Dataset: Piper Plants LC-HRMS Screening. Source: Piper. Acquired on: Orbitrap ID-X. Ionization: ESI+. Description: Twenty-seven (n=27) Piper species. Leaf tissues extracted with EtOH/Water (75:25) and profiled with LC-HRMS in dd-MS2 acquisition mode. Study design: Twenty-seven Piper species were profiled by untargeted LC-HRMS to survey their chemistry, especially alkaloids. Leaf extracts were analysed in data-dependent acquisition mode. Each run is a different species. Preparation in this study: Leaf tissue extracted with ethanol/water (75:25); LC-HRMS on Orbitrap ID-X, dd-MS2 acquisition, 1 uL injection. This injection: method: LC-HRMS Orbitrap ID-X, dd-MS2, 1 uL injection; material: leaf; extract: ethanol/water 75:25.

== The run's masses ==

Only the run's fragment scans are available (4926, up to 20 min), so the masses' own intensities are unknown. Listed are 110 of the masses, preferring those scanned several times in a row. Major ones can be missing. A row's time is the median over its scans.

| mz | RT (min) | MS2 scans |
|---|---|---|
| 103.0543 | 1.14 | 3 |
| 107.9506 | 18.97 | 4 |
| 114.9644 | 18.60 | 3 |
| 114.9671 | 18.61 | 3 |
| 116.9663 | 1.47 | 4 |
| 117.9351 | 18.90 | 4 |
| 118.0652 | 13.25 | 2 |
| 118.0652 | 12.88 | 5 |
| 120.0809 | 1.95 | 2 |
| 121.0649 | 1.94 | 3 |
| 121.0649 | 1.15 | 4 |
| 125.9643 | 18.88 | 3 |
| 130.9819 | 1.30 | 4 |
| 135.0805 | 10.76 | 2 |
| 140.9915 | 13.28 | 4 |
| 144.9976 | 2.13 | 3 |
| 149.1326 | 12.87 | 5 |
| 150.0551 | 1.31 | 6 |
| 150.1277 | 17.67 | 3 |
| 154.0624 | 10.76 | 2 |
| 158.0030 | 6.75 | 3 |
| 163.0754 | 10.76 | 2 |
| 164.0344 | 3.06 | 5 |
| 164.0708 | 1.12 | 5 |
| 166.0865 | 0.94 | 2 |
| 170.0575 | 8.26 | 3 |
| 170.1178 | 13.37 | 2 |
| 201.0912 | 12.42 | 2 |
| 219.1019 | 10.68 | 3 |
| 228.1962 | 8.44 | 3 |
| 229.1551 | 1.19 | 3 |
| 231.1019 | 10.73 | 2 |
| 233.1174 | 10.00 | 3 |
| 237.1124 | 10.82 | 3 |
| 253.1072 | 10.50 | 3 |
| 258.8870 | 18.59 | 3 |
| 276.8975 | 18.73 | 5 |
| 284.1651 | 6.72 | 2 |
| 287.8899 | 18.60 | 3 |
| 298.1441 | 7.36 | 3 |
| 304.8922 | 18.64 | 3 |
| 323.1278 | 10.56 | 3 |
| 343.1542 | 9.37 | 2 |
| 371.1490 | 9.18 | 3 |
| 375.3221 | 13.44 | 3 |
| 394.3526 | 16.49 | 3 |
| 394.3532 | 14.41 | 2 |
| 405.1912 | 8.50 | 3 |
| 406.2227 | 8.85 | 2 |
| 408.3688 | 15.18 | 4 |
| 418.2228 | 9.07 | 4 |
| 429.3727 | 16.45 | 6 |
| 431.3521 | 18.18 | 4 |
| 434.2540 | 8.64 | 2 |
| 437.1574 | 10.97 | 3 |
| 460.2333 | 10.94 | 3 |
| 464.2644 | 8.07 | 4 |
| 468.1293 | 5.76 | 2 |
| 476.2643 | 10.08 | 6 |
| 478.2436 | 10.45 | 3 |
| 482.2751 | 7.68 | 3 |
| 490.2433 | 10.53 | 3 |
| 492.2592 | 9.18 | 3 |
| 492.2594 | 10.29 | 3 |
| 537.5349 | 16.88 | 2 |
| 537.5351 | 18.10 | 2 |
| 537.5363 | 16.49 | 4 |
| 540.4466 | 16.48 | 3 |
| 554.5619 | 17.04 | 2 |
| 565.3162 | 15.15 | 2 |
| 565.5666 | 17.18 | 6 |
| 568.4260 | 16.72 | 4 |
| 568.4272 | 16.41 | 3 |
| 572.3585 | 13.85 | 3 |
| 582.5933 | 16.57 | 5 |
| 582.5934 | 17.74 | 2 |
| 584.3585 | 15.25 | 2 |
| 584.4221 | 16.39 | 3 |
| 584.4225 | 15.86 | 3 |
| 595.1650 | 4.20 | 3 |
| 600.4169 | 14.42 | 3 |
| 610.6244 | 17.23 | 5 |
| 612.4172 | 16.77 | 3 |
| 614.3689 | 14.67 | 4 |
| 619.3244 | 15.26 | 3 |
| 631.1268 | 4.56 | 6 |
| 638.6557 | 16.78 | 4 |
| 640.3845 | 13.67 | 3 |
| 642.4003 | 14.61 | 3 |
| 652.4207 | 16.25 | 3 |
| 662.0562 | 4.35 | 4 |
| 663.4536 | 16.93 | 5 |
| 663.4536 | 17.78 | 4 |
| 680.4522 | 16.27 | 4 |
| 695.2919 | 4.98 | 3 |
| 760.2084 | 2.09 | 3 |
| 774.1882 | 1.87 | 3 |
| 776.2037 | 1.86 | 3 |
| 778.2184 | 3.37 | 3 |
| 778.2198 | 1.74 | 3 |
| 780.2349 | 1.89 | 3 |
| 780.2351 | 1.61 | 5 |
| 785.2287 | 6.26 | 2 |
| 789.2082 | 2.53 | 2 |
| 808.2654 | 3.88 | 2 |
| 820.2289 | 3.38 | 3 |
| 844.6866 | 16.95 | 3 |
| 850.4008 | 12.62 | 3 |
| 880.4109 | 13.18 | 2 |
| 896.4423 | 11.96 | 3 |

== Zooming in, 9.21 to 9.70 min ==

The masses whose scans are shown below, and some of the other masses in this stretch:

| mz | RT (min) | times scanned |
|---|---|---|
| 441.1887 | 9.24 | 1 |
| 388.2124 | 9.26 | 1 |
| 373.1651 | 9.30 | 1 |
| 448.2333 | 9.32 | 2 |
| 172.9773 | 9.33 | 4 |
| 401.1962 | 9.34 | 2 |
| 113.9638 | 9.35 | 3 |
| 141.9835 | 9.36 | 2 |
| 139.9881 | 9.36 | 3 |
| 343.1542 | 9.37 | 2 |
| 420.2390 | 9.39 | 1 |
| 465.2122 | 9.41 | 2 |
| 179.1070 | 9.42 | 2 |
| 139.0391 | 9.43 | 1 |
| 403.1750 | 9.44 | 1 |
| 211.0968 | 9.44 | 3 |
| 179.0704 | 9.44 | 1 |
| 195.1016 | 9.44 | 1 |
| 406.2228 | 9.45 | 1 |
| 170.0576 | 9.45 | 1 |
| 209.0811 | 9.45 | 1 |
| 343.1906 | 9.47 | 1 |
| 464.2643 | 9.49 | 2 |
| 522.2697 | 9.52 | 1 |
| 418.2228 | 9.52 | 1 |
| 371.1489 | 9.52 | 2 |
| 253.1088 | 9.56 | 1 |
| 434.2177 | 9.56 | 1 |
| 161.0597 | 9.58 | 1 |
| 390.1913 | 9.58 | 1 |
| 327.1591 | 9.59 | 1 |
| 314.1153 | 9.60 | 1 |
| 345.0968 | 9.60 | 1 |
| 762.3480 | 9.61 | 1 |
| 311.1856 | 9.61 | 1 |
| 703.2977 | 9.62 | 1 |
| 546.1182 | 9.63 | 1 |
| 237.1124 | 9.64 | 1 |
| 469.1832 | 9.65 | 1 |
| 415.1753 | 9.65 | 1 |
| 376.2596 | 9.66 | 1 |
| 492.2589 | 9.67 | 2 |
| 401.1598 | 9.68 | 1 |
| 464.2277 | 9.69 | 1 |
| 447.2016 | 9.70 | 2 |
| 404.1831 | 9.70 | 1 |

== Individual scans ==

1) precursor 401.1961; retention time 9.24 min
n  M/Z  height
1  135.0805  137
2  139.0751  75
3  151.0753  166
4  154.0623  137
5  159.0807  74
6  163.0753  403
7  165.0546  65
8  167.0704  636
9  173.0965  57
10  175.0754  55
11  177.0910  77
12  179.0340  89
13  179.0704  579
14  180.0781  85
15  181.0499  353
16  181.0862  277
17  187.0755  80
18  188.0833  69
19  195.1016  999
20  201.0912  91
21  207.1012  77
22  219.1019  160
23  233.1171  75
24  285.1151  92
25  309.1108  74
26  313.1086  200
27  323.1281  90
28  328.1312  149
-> Composition C23H29O6+; not identified further.
Annotated peaks:
  135.0805 C9H11O+
  139.0751 C8H11O2+
  151.0753 C9H11O2+
  154.0623 C8H10O3+•
  159.0807 C11H11O+
  163.0753 C10H11O2+
  165.0546 C9H9O3+
  167.0704 C9H11O3+
  173.0965 C12H13O+
  175.0754 C11H11O2+
  177.0910 C11H13O2+
  179.0340 C9H7O4+
  179.0704 C10H11O3+
  181.0499 C9H9O4+
  181.0862 C10H13O3+
  187.0755 C12H11O2+
  195.1016 C11H15O3+
  201.0912 C13H13O2+
  207.1012 C12H15O3+
  219.1019 C13H15O3+
  233.1171 C14H17O3+
  323.1281 C20H19O4+
  328.1312 C19H20O5+•

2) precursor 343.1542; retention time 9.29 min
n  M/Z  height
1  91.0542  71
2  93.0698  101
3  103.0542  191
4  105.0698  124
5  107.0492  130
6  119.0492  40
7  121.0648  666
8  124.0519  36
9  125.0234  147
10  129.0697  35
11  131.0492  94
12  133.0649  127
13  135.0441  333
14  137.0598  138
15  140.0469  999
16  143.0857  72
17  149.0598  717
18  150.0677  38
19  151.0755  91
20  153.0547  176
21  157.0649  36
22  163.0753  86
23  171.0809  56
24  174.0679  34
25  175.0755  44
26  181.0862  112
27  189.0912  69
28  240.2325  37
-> Composition C20H23O5+; not identified further.
Annotated peaks:
  91.0542 C7H7+
  93.0698 C7H9+
  103.0542 C8H7+
  105.0698 C8H9+
  107.0492 C7H7O+
  121.0648 C8H9O+
  125.0234 C6H5O3+
  131.0492 C9H7O+
  133.0649 C9H9O+
  135.0441 C8H7O2+
  137.0598 C8H9O2+
  140.0469 C7H8O3+•
  143.0857 C11H11+
  149.0598 C9H9O2+
  151.0755 C9H11O2+
  153.0547 C8H9O3+
  163.0753 C10H11O2+
  171.0809 C12H11O+
  175.0755 C11H11O2+
  181.0862 C10H13O3+
  189.0912 C12H13O2+

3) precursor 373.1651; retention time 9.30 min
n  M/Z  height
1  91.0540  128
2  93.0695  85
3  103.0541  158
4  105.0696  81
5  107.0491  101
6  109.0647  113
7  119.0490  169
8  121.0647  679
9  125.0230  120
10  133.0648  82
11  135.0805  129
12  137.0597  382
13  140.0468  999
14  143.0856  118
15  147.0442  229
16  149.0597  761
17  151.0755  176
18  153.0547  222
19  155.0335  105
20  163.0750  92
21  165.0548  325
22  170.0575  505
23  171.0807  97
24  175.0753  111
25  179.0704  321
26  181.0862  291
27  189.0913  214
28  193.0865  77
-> Composition C21H25O6+; not identified further.
Annotated peaks:
  91.0540 C7H7+
  93.0695 C7H9+
  103.0541 C8H7+
  105.0696 C8H9+
  107.0491 C7H7O+
  109.0647 C7H9O+
  119.0490 C8H7O+
  121.0647 C8H9O+
  125.0230 C6H5O3+
  133.0648 C9H9O+
  135.0805 C9H11O+
  137.0597 C8H9O2+
  140.0468 C7H8O3+•
  143.0856 C11H11+
  147.0442 C9H7O2+
  149.0597 C9H9O2+
  151.0755 C9H11O2+
  153.0547 C8H9O3+
  155.0335 C7H7O4+
  163.0750 C10H11O2+
  165.0548 C9H9O3+
  170.0575 C8H10O4+•
  171.0807 C12H11O+
  175.0753 C11H11O2+
  179.0704 C10H11O3+
  181.0862 C10H13O3+
  189.0913 C12H13O2+
  193.0865 C11H13O3+

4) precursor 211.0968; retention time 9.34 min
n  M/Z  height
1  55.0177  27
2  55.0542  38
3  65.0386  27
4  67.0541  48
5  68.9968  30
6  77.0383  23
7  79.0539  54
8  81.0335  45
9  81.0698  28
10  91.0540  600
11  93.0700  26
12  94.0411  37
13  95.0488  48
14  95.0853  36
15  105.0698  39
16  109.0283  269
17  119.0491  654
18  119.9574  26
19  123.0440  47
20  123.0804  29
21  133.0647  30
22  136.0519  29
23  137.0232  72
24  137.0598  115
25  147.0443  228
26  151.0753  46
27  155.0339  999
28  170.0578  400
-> Composition C11H15O4+; not identified further.
Annotated peaks:
  67.0541 C5H7+
  79.0539 C6H7+
  81.0335 C5H5O+
  91.0540 C7H7+
  95.0488 C6H7O+
  109.0283 C6H5O2+
  119.0491 C8H7O+ (C3H8O3 lost)
  123.0440 C7H7O2+ (C4H8O2 lost)
  137.0232 C7H5O3+ (C4H10O lost)
  137.0598 C8H9O2+ (C3H6O2 lost)
  147.0443 C9H7O2+
  151.0753 C9H11O2+ (C2H4O2 lost)
  155.0339 C7H7O4+ (C4H8 lost)
  170.0578 C8H10O4+•

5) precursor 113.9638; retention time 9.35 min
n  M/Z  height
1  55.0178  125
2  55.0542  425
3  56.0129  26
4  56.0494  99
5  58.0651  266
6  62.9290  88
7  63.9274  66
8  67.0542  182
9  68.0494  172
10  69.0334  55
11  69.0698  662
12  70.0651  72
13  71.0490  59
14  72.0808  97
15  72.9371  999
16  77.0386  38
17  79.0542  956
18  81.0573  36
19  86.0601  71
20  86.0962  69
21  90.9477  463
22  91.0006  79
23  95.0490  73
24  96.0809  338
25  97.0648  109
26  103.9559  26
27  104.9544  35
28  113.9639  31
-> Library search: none. No formula scored well.

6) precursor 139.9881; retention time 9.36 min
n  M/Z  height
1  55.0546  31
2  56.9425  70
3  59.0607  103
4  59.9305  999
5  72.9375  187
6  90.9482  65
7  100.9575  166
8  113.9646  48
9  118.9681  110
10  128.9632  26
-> Likely inorganic or metal-containing ion.

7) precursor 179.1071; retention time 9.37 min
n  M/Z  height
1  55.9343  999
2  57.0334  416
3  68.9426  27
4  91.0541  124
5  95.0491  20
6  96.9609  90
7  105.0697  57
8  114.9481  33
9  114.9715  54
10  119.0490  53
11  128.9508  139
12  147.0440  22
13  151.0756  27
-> Composition C11H15O2+; not identified further. A better scan would help confirm this. Some main peaks are unassigned, so the spectrum may be mixed.

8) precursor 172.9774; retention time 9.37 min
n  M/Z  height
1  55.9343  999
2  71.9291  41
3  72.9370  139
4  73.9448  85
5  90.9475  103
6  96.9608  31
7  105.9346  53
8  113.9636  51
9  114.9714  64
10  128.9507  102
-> Likely inorganic or metal-containing ion.

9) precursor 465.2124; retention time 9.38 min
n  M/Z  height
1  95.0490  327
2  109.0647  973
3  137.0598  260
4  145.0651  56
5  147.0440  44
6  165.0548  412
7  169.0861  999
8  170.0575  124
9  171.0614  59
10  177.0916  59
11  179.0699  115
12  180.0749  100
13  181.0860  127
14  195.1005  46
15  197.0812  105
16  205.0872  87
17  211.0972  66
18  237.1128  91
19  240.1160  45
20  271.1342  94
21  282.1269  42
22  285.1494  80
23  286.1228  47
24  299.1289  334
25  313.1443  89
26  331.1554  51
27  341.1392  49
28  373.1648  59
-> C24H33O9+; most likely C24H32O9 as [M+H]+. No structure assigned.
Annotated peaks:
  95.0490 C6H7O+
  109.0647 C7H9O+
  137.0598 C8H9O2+
  145.0651 C10H9O+
  147.0440 C9H7O2+
  165.0548 C9H9O3+
  169.0861 C9H13O3+
  170.0575 C8H10O4+•
  177.0916 C11H13O2+
  179.0699 C10H11O3+
  181.0860 C10H13O3+
  195.1005 C11H15O3+
  197.0812 C10H13O4+
  211.0972 C11H15O4+
  237.1128 C13H17O4+
  373.1648 C21H25O6+ (C3H8O3 lost)

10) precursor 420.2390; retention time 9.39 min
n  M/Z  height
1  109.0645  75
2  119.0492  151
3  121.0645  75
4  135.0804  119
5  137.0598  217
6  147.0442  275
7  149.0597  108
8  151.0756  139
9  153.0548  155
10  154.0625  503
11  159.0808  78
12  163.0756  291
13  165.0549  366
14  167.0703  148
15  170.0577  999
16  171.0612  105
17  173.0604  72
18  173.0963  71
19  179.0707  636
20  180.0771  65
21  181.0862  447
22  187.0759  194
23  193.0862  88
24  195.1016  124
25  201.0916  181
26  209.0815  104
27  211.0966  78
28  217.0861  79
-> Best ion formula, uncertain: C23H34NO6+.
Annotated peaks:
  109.0645 C7H9O+
  119.0492 C8H7O+
  121.0645 C8H9O+
  135.0804 C9H11O+
  137.0598 C8H9O2+
  147.0442 C9H7O2+
  149.0597 C9H9O2+
  151.0756 C9H11O2+
  153.0548 C8H9O3+
  154.0625 C8H10O3+•
  159.0808 C11H11O+
  163.0756 C10H11O2+
  165.0549 C9H9O3+
  167.0703 C9H11O3+
  170.0577 C8H10O4+•
  173.0604 C11H9O2+
  173.0963 C12H13O+
  179.0707 C10H11O3+
  181.0862 C10H13O3+
  187.0759 C12H11O2+
  193.0862 C11H13O3+
  195.1016 C11H15O3+
  201.0916 C13H13O2+
  209.0815 C11H13O4+
  211.0966 C11H15O4+
  217.0861 C13H13O3+

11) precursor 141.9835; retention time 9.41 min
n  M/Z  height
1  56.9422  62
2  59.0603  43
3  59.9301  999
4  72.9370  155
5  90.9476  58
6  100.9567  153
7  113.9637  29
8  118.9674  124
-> Likely inorganic or metal-containing ion.

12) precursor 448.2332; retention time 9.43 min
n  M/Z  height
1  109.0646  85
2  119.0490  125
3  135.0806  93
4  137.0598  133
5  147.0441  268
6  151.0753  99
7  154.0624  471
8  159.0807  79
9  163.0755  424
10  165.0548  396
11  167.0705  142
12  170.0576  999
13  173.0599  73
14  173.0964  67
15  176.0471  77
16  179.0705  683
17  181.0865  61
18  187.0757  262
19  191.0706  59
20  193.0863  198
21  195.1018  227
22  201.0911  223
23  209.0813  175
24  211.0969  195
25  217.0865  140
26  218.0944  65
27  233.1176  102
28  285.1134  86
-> Composition C24H34NO7+; not identified further.
Annotated peaks:
  109.0646 C7H9O+
  119.0490 C8H7O+
  135.0806 C9H11O+
  137.0598 C8H9O2+
  147.0441 C9H7O2+
  151.0753 C9H11O2+
  154.0624 C8H10O3+•
  159.0807 C11H11O+
  163.0755 C10H11O2+
  165.0548 C9H9O3+
  167.0705 C9H11O3+
  170.0576 C8H10O4+•
  173.0599 C11H9O2+
  173.0964 C12H13O+
  179.0705 C10H11O3+
  181.0865 C10H13O3+
  187.0757 C12H11O2+
  191.0706 C11H11O3+
  193.0863 C11H13O3+
  195.1018 C11H15O3+
  201.0911 C13H13O2+
  209.0813 C11H13O4+
  211.0969 C11H15O4+
  217.0865 C13H13O3+
  233.1176 C14H17O3+

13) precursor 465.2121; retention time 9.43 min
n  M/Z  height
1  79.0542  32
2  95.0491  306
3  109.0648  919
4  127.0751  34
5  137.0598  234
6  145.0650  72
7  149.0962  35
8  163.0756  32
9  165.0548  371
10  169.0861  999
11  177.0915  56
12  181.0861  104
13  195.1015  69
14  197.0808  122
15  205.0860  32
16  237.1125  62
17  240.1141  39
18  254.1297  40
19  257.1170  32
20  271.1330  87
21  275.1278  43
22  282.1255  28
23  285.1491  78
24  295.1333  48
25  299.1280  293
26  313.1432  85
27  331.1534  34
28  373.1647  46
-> C24H33O9+; most likely C24H32O9 as [M+H]+. No structure assigned.
Annotated peaks:
  95.0491 C6H7O+
  109.0648 C7H9O+
  137.0598 C8H9O2+
  145.0650 C10H9O+
  165.0548 C9H9O3+
  169.0861 C9H13O3+
  177.0915 C11H13O2+
  181.0861 C10H13O3+
  195.1015 C11H15O3+
  197.0808 C10H13O4+
  237.1125 C13H17O4+
  271.1330 C17H19O3+
  275.1278 C16H19O4+
  285.1491 C18H21O3+
  299.1280 C18H19O4+
  313.1432 C19H21O4+
  373.1647 C21H25O6+ (C3H8O3 lost)

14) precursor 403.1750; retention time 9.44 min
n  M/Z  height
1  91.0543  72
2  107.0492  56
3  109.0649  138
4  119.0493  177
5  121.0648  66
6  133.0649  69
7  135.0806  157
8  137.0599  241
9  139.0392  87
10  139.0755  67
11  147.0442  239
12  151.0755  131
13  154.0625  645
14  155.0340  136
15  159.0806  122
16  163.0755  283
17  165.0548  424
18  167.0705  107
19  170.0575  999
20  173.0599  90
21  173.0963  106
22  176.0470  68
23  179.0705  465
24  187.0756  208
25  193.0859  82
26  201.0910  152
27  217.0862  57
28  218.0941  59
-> C22H27O7+; most likely C22H26O7 as [M+H]+. No structure assigned.
Annotated peaks:
  91.0543 C7H7+
  107.0492 C7H7O+
  109.0649 C7H9O+
  119.0493 C8H7O+
  121.0648 C8H9O+
  133.0649 C9H9O+
  135.0806 C9H11O+
  137.0599 C8H9O2+
  139.0392 C7H7O3+
  139.0755 C8H11O2+
  147.0442 C9H7O2+
  151.0755 C9H11O2+
  154.0625 C8H10O3+•
  155.0340 C7H7O4+
  159.0806 C11H11O+
  163.0755 C10H11O2+
  165.0548 C9H9O3+
  167.0705 C9H11O3+
  170.0575 C8H10O4+•
  173.0599 C11H9O2+
  173.0963 C12H13O+
  179.0705 C10H11O3+
  187.0756 C12H11O2+
  193.0859 C11H13O3+
  201.0910 C13H13O2+
  217.0862 C13H13O3+

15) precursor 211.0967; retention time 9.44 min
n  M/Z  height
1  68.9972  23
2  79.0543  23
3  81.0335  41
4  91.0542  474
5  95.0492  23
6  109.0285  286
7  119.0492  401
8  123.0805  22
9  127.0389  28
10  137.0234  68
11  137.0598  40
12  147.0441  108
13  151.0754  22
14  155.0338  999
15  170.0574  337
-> Composition C11H15O4+; not identified further.
Annotated peaks:
  81.0335 C5H5O+
  91.0542 C7H7+
  109.0285 C6H5O2+
  119.0492 C8H7O+ (C3H8O3 lost)
  137.0234 C7H5O3+ (C4H10O lost)
  147.0441 C9H7O2+
  155.0338 C7H7O4+ (C4H8 lost)
  170.0574 C8H10O4+•

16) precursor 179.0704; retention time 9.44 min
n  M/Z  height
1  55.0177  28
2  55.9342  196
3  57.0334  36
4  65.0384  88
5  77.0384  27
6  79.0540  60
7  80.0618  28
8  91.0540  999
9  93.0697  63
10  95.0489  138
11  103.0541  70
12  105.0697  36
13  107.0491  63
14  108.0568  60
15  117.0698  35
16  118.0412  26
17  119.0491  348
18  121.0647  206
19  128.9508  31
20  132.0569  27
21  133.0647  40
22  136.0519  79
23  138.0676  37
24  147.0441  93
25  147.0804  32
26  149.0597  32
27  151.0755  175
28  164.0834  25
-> Composition C10H11O3+; not identified further.
Annotated peaks:
  65.0384 C5H5+
  79.0540 C6H7+
  91.0540 C7H7+ (C3H4O3 lost)
  93.0697 C7H9+ (C3H2O3 lost)
  95.0489 C6H7O+ (C4H4O2 lost)
  103.0541 C8H7+ (C2H4O3 lost)
  107.0491 C7H7O+ (C3H4O2 lost)
  119.0491 C8H7O+ (C2H4O2 lost)
  121.0647 C8H9O+ (C2H2O2 lost)
  147.0441 C9H7O2+ (CH4O lost)
  151.0755 C9H11O2+ (CO lost)

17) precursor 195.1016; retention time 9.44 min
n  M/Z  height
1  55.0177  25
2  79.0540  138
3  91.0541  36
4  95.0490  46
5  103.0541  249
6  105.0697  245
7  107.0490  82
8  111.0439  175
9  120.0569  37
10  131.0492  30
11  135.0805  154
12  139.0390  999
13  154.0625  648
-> Composition C11H15O3+; not identified further. Likely class: Phenols.
Annotated peaks:
  79.0540 C6H7+
  95.0490 C6H7O+
  103.0541 C8H7+ (C3H8O3 lost)
  105.0697 C8H9+ (C3H6O3 lost)
  107.0490 C7H7O+ (C4H8O2 lost)
  111.0439 C6H7O2+ (C5H8O lost)
  135.0805 C9H11O+ (C2H4O2 lost)
  139.0390 C7H7O3+ (C4H8 lost)
  154.0625 C8H10O3+•

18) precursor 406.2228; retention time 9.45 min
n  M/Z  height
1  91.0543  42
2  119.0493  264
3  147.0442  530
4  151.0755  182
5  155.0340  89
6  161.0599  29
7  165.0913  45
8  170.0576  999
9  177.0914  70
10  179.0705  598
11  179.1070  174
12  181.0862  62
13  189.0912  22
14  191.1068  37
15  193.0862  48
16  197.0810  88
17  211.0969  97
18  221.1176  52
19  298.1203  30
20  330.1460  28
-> Composition C22H32NO6+; not identified further.
Annotated peaks:
  91.0543 C7H7+
  119.0493 C8H7O+
  147.0442 C9H7O2+
  151.0755 C9H11O2+
  155.0340 C7H7O4+
  165.0913 C10H13O2+
  170.0576 C8H10O4+•
  177.0914 C11H13O2+
  179.0705 C10H11O3+
  179.1070 C11H15O2+
  181.0862 C10H13O3+
  193.0862 C11H13O3+
  197.0810 C10H13O4+
  211.0969 C11H15O4+
  221.1176 C13H17O3+

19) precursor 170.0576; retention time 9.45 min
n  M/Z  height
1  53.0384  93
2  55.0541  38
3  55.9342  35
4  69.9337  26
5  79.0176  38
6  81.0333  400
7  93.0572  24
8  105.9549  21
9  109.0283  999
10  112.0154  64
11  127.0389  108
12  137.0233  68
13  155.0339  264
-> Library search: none. Tentative formulas, best first: C4H13NO4P+, score 0.34. Low-mass fragments fit 155.0339 C7H7O4+, 127.0389 C6H7O3+, 109.0283 C6H5O2+, 81.0333 C5H5O+, 53.0384 C4H5+.

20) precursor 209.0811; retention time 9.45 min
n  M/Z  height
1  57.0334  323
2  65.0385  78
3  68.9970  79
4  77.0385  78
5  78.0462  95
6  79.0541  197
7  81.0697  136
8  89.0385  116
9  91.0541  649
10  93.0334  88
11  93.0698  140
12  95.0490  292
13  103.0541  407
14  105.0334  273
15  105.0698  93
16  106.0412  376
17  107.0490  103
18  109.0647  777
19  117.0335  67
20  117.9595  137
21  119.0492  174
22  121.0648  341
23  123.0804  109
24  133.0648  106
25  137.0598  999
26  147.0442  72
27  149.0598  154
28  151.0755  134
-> Composition C11H13O4+; not identified further.
Annotated peaks:
  57.0334 C3H5O+
  65.0385 C5H5+
  68.9970 C3HO2+
  77.0385 C6H5+
  79.0541 C6H7+
  81.0697 C6H9+
  89.0385 C7H5+
  91.0541 C7H7+
  93.0334 C6H5O+
  93.0698 C7H9+
  95.0490 C6H7O+
  103.0541 C8H7+
  105.0334 C7H5O+
  105.0698 C8H9+
  106.0412 C7H6O+•
  107.0490 C7H7O+
  109.0647 C7H9O+
  117.0335 C8H5O+ (C3H8O3 lost)
  119.0492 C8H7O+ (C3H6O3 lost)
  121.0648 C8H9O+ (C3H4O3 lost)
  123.0804 C8H11O+ (C3H2O3 lost)
  133.0648 C9H9O+ (C2H4O3 lost)
  137.0598 C8H9O2+ (C3H4O2 lost)
  147.0442 C9H7O2+ (C2H6O2 lost)
  149.0598 C9H9O2+ (C2H4O2 lost)
  151.0755 C9H11O2+ (C2H2O2 lost)

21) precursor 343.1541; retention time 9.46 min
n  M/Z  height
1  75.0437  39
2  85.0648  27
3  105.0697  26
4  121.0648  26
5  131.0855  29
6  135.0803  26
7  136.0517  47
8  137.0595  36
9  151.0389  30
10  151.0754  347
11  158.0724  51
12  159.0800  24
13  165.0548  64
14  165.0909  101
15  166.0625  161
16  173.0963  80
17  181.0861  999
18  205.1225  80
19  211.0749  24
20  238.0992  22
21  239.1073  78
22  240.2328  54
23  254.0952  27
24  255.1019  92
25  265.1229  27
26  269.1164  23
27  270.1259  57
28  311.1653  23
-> Composition C20H23O5+; not identified further.
Annotated peaks:
  151.0754 C9H11O2+
  165.0548 C9H9O3+
  165.0909 C10H13O2+
  166.0625 C9H10O3+•
  173.0963 C12H13O+
  181.0861 C10H13O3+
  205.1225 C13H17O2+
  239.1073 C16H15O2+
  255.1019 C16H15O3+ (C4H8O2 lost)

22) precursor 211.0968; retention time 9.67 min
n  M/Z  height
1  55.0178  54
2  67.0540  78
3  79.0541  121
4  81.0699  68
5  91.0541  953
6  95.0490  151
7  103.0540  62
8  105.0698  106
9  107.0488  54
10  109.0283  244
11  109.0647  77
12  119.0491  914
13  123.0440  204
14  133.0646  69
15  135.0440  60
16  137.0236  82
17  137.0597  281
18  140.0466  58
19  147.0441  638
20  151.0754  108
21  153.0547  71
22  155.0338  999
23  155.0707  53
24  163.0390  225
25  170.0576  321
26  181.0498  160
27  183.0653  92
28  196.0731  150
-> Composition C11H15O4+; not identified further.
Annotated peaks:
  55.0178 C3H3O+
  67.0540 C5H7+
  79.0541 C6H7+
  81.0699 C6H9+
  91.0541 C7H7+
  95.0490 C6H7O+
  103.0540 C8H7+
  105.0698 C8H9+
  107.0488 C7H7O+
  109.0283 C6H5O2+
  109.0647 C7H9O+
  119.0491 C8H7O+ (C3H8O3 lost)
  123.0440 C7H7O2+ (C4H8O2 lost)
  133.0646 C9H9O+ (C2H6O3 lost)
  135.0440 C8H7O2+ (C3H8O2 lost)
  137.0236 C7H5O3+ (C4H10O lost)
  137.0597 C8H9O2+ (C3H6O2 lost)
  147.0441 C9H7O2+
  151.0754 C9H11O2+ (C2H4O2 lost)
  153.0547 C8H9O3+ (C3H6O lost)
  155.0338 C7H7O4+ (C4H8 lost)
  155.0707 C8H11O3+ (C3H4O lost)
  163.0390 C9H7O3+
  170.0576 C8H10O4+•
  181.0498 C9H9O4+ (C2H6 lost)
  183.0653 C9H11O4+ (C2H4 lost)
  196.0731 C10H12O4+•

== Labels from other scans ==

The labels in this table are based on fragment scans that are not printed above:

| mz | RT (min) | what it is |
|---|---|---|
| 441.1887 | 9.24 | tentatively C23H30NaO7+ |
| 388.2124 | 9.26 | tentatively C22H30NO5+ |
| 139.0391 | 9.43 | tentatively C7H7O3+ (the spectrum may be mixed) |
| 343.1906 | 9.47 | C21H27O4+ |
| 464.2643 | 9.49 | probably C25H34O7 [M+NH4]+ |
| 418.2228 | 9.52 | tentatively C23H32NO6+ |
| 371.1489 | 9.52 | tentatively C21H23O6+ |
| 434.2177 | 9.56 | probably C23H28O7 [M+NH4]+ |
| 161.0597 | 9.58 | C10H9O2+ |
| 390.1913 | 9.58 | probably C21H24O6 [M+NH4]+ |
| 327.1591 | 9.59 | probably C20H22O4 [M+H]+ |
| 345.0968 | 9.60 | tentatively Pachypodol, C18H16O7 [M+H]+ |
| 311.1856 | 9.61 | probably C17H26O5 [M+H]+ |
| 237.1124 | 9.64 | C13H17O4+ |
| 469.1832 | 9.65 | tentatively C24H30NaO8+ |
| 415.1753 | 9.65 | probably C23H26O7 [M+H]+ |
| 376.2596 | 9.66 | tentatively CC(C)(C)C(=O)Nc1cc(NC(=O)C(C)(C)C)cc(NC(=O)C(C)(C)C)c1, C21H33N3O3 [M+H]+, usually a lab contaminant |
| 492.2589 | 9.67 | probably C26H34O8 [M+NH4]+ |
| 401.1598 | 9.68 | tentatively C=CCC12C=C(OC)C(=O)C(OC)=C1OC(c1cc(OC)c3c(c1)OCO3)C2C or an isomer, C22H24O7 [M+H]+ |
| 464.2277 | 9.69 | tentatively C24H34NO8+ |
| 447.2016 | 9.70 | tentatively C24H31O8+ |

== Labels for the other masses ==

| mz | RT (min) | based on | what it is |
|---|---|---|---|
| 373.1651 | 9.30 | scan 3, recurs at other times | C21H25O6+ (perhaps background, or a peak's tail) |
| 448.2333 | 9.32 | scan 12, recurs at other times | C24H34NO7+ (perhaps background, or a peak's tail) |
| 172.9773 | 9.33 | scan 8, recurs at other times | probably an inorganic or metal-containing ion (perhaps background, or a peak's tail) |
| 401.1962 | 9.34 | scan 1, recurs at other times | C23H29O6+ (perhaps background, or a peak's tail) |
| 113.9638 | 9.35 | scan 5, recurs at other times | unlabelled (perhaps background, or a peak's tail) |
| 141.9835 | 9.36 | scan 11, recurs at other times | probably an inorganic or metal-containing ion (perhaps background, or a peak's tail) |
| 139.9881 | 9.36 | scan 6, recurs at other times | probably an inorganic or metal-containing ion (perhaps background, or a peak's tail) |
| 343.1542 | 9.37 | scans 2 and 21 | C20H23O5+ |
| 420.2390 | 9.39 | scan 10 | tentatively C23H34NO6+ |
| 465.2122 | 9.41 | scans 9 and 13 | probably C24H32O9 [M+H]+ |
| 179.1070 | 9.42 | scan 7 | probably C11H15O2+ (the spectrum may be mixed) |
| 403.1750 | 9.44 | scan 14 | probably C22H26O7 [M+H]+ |
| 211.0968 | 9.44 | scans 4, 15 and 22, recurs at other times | C11H15O4+ (perhaps background, or a peak's tail) |
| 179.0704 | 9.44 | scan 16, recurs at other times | C10H11O3+ (perhaps background, or a peak's tail) |
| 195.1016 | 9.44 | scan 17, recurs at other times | C11H15O3+ (perhaps background, or a peak's tail) |
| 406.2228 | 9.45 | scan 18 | C22H32NO6+ |
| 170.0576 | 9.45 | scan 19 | unlabelled |
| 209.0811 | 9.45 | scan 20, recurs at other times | C11H13O4+ (perhaps background, or a peak's tail) |
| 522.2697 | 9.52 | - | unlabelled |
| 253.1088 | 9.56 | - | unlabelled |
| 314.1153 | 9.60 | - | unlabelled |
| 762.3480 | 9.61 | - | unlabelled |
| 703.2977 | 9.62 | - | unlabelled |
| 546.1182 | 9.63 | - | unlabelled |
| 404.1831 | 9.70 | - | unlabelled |